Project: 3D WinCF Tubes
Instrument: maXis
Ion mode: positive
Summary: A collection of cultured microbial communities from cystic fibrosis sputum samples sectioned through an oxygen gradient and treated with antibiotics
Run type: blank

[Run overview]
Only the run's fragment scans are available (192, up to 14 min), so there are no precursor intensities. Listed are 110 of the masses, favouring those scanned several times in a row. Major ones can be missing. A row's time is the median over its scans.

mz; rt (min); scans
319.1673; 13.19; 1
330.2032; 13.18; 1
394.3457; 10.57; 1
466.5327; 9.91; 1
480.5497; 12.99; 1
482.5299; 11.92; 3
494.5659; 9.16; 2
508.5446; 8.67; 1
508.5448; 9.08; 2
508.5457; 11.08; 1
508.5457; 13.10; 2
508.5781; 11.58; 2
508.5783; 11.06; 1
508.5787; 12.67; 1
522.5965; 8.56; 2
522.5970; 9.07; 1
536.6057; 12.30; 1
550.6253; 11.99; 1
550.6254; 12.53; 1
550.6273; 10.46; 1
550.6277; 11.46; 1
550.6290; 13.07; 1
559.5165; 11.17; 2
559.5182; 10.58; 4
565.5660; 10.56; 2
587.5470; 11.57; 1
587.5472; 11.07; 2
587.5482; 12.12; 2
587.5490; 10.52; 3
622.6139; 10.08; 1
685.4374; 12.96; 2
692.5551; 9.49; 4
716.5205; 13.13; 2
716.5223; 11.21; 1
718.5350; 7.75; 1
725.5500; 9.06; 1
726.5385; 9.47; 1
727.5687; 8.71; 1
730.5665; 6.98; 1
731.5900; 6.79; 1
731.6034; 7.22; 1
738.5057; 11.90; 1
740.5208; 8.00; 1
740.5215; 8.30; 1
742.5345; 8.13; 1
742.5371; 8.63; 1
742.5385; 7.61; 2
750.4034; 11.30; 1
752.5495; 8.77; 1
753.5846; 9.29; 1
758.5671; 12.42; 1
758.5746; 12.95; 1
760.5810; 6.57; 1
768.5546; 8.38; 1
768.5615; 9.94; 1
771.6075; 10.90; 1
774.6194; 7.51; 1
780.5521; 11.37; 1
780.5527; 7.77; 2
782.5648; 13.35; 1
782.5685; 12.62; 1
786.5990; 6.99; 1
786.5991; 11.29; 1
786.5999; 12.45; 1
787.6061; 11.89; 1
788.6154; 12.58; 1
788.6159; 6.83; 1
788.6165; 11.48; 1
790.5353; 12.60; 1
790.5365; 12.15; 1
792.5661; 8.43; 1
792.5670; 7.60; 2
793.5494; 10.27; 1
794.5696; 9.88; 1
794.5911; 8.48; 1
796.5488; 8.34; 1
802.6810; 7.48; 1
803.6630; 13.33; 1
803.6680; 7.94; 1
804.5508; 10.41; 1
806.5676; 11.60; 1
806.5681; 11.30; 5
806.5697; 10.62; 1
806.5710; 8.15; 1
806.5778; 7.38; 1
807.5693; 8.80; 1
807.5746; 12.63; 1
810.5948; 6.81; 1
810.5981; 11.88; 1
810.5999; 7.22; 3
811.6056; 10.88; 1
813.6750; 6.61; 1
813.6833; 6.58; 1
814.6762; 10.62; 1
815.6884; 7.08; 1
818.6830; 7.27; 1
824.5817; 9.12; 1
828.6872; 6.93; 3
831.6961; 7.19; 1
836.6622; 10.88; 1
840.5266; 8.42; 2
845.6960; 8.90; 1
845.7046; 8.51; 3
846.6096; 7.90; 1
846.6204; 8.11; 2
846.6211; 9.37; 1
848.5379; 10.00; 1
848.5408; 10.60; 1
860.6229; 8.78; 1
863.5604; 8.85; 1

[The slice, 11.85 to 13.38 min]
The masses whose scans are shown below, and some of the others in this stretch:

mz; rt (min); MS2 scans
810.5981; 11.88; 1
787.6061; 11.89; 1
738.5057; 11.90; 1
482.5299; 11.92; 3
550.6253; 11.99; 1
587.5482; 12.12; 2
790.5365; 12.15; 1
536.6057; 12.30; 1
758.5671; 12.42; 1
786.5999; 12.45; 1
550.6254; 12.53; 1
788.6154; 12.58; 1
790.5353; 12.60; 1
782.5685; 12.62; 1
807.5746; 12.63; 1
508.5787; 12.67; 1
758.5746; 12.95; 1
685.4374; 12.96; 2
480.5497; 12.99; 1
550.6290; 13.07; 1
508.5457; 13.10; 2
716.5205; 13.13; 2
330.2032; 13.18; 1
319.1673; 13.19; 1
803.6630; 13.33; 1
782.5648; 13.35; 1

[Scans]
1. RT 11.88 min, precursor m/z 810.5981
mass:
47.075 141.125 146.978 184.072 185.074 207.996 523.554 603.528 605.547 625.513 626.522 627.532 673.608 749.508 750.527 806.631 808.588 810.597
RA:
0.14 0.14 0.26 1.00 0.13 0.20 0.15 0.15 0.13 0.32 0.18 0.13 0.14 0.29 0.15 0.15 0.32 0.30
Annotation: Probably PC 38:4, C46H84NO8P, as [M+H]+.

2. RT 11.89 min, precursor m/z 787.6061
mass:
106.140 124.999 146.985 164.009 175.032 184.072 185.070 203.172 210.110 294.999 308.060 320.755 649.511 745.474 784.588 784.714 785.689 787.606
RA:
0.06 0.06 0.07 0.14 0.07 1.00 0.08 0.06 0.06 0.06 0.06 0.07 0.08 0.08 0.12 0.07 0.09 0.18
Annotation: Tentative composition C44H85NO8P+. The selected precursor is its M+1 isotope peak. Estimated probability 0.71.

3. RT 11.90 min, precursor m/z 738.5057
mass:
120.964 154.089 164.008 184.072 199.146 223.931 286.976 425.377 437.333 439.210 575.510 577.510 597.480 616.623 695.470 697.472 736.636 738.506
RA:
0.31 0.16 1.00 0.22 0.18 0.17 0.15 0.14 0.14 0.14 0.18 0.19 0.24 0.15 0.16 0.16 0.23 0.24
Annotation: Tentative composition C39H74NNaO8P+. This scan alone may not settle the call. Estimated probability 0.64.
Annotated peaks: m/z 738.506 precursor | m/z 597.480 C37H66NaO4+ | m/z 164.008 C2H8NNaO4P+

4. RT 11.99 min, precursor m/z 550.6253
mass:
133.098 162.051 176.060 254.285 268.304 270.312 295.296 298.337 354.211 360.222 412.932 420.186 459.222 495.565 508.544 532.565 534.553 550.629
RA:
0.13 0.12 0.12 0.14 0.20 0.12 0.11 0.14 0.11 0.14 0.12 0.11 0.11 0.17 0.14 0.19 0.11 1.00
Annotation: Tentative composition C38H80N+. This scan alone may not settle the call. Some main peaks are unassigned, so the spectrum may be mixed.

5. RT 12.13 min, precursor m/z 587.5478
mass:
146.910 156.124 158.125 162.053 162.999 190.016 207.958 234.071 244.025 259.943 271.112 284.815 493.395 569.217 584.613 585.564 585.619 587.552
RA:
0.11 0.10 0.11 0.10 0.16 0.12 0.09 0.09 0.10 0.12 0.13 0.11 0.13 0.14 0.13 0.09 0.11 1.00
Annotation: Tentative composition C36H72N2NaO2+. Another ion of the same compound would help confirm this.

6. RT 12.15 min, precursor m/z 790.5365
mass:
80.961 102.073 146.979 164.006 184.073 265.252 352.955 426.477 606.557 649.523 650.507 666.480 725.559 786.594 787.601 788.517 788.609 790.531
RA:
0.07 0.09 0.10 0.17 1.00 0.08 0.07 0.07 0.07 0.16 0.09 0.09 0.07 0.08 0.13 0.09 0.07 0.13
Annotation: Tentative composition C45H77NO8P+. Estimated probability 0.81. Likely class: Glycerophospholipids.
Annotated peaks: m/z 790.531 precursor | m/z 666.480 C38H69NO6P+ | m/z 606.557 C42H72NO+ | m/z 265.252 C18H33O+

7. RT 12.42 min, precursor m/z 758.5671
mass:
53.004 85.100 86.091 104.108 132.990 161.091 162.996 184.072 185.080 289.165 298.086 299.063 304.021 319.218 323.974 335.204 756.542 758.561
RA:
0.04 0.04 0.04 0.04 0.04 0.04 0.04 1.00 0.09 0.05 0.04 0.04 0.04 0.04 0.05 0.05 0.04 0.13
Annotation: Fragments are those of a phosphatidylcholine. Mass fits PC 34:2, C42H80NO8P, as [M+H]+. Only the total of carbons and double bonds is known.
Annotated peaks: m/z 758.561 precursor | m/z 185.080 C9H13O4+ | m/z 85.100 C6H13+

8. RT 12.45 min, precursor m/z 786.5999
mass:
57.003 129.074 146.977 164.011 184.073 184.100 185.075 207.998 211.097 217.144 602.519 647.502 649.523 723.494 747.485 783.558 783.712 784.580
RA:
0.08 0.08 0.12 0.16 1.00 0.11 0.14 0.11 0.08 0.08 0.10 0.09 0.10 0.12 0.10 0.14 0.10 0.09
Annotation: Tentative composition C44H85NO8P+. Estimated probability 0.74. Likely class: Glycerophospholipids.
Annotated peaks: m/z 647.502 C36H72O7P+ | m/z 217.144 C11H21O4+ | m/z 211.097 C11H15O4+ | m/z 164.011 C4H7NO4P+

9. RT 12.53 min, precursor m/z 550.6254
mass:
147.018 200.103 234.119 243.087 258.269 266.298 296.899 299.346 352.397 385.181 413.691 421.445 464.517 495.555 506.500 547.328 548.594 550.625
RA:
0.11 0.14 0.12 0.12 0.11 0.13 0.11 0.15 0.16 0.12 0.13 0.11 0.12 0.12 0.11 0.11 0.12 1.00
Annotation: Tentative composition C38H80N+. This scan alone may not settle the call. Some main peaks are unassigned, so the spectrum may be mixed.

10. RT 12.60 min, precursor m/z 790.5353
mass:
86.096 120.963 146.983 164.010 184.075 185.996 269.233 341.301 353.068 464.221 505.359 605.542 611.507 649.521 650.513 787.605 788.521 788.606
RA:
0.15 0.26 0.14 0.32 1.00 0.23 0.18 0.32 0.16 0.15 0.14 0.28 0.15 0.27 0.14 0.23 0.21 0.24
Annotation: Tentative composition C45H77NO8P+.

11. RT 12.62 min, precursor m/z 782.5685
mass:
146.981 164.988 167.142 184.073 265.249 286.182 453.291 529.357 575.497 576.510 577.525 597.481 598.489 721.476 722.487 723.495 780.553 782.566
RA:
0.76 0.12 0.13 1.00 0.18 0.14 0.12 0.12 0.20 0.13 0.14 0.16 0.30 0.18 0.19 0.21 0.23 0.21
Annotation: Probably PC 36:4, C44H80NO8P, as [M+H]+. Estimated probability 0.74.
Annotated peaks: m/z 782.566 precursor | m/z 723.495 C41H72O8P+ (C3H9N lost) | m/z 598.489 C35H69NO4P+ | m/z 577.525 C34H74O4P+ | m/z 576.510 C33H71NO4P+ | m/z 167.142 C11H19O+

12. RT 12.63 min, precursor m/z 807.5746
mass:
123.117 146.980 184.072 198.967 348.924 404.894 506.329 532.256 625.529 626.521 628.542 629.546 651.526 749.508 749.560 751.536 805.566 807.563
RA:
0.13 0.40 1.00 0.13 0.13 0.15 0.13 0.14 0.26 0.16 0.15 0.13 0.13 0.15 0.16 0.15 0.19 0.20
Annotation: Small ions: 123.117 C9H15+. No formula scored well. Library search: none.

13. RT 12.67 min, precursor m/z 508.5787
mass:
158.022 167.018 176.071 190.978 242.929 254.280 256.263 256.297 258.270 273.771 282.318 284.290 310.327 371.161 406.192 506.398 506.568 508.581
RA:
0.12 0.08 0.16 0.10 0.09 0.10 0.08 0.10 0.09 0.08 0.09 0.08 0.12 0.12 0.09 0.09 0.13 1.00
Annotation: Tentative composition C35H74N+. This scan alone may not settle the call.

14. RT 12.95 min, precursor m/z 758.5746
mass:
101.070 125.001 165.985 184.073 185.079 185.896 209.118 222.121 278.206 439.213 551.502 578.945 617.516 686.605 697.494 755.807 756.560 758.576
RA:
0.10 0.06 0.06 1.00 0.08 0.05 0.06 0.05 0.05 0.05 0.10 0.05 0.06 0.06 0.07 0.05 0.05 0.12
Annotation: A weak lead: PC 34:2, C42H80NO8P, [M+H]+. Estimated probability 0.65.
Annotated peaks: m/z 758.576 precursor | m/z 617.516 C39H69O5+ | m/z 551.502 C35H67O4+ | m/z 209.118 C12H17O3+

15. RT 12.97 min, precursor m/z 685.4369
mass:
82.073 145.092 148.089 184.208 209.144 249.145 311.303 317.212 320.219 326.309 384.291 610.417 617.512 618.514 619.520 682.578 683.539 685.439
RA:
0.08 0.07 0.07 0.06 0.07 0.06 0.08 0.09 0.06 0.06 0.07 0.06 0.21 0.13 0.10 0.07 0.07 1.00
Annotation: Ion formula C42H63NaO4P+; adduct and structure open. Another ion of the same compound would help confirm this.

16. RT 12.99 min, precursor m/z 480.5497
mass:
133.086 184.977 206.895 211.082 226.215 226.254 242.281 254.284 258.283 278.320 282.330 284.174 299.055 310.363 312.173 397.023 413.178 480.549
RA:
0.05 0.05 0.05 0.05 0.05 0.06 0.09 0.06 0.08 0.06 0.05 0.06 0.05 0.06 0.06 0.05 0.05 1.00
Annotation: Tentative composition C33H70N+.

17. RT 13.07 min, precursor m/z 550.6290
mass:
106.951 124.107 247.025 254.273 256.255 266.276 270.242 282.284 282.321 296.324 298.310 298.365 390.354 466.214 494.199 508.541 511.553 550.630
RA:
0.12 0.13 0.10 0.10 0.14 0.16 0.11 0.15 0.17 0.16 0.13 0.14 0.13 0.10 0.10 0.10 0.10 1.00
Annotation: Tentative composition C38H80N+. Some main peaks are unassigned, so the spectrum may be mixed.

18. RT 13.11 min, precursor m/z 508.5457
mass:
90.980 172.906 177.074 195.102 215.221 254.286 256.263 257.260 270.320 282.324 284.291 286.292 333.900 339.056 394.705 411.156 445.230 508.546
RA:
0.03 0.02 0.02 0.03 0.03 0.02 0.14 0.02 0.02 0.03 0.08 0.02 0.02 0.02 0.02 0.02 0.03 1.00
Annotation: Tentative composition C34H70NO+.

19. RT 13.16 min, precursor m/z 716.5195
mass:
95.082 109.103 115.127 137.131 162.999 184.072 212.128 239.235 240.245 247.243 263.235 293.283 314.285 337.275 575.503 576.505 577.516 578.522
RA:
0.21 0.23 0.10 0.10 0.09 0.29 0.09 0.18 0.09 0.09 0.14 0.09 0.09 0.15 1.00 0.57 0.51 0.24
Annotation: Ion formula C39H75NO8P+; adduct and structure open. Estimated probability 0.99. Likely class: Glycerophospholipids.
Annotated peaks: m/z 577.516 C37H69O4+ | m/z 576.505 C33H71NO4P+ | m/z 575.503 C37H67O4+ | m/z 314.285 C22H36N+ | m/z 293.283 C20H37O+ | m/z 263.235 C18H31O+ | m/z 247.243 C18H31+ | m/z 239.235 C16H31O+ | m/z 212.128 C11H18NO3+ | m/z 162.999 CH8O7P+ | m/z 137.131 C10H17+

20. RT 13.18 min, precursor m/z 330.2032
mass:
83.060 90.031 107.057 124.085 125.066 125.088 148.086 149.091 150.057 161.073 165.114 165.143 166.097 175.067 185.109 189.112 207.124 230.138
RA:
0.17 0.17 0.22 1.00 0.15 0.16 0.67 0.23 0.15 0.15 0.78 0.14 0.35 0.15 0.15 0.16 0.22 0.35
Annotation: Tentative composition C16H24N7O+. Estimated probability 0.57.
Annotated peaks: m/z 230.138 C12H16N5+ | m/z 207.124 C10H15N4O+ | m/z 189.112 C10H13N4+ | m/z 166.097 C8H12N3O+ | m/z 165.114 C8H13N4+ | m/z 148.086 C8H10N3+ | m/z 124.085 C6H10N3+ | m/z 83.060 C4H7N2+

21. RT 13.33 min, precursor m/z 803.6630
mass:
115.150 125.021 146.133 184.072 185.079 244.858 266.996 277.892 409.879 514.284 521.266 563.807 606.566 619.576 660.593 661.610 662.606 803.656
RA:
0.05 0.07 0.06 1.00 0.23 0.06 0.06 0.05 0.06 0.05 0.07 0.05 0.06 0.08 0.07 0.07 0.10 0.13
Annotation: Ion formula C45H92N2O7P+; adduct and structure open. Estimated probability 0.95.
Annotated peaks: m/z 803.656 precursor | m/z 662.606 C42H80NO4+ | m/z 660.593 C42H78NO4+

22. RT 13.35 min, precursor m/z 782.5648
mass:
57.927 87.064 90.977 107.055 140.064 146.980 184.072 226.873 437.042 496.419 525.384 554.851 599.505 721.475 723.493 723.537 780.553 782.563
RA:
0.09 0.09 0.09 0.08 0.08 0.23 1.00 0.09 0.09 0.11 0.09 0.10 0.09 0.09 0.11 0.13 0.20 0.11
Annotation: Probably PC 36:4, C44H80NO8P, as [M+H]+. Estimated probability 0.77.
Annotated peaks: m/z 782.563 precursor | m/z 723.493 C41H72O8P+ (C3H9N lost)

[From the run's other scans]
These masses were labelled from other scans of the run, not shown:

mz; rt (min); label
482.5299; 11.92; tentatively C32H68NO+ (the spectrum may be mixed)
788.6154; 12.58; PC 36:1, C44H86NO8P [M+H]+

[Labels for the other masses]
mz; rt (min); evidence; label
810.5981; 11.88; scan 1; likely PC 38:4, C46H84NO8P [M+H]+
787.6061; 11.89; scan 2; perhaps an isotope peak of C44H85NO8P+
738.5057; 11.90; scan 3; tentatively C39H74NNaO8P+
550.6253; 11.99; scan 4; tentatively C38H80N+ (the spectrum may be mixed)
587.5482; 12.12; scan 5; tentatively C36H72N2NaO2+
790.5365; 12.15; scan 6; tentatively C45H77NO8P+
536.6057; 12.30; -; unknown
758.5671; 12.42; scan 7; PC 34:2, C42H80NO8P [M+H]+
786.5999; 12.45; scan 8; tentatively C44H85NO8P+
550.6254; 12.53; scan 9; tentatively C38H80N+ (the spectrum may be mixed)
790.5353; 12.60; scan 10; tentatively C45H77NO8P+
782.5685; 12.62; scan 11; likely PC 36:4, C44H80NO8P [M+H]+
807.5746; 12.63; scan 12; unknown
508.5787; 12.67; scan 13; tentatively C35H74N+
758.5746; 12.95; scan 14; tentatively PC 34:2, C42H80NO8P [M+H]+
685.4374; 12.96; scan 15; probably C42H63NaO4P+
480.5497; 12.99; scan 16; tentatively C33H70N+
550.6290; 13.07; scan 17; tentatively C38H80N+ (the spectrum may be mixed)
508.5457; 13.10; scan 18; tentatively C34H70NO+
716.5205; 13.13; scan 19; C39H75NO8P+
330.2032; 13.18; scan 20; tentatively C16H24N7O+
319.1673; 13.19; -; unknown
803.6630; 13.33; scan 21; C45H92N2O7P+
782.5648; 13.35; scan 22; likely PC 36:4, C44H80NO8P [M+H]+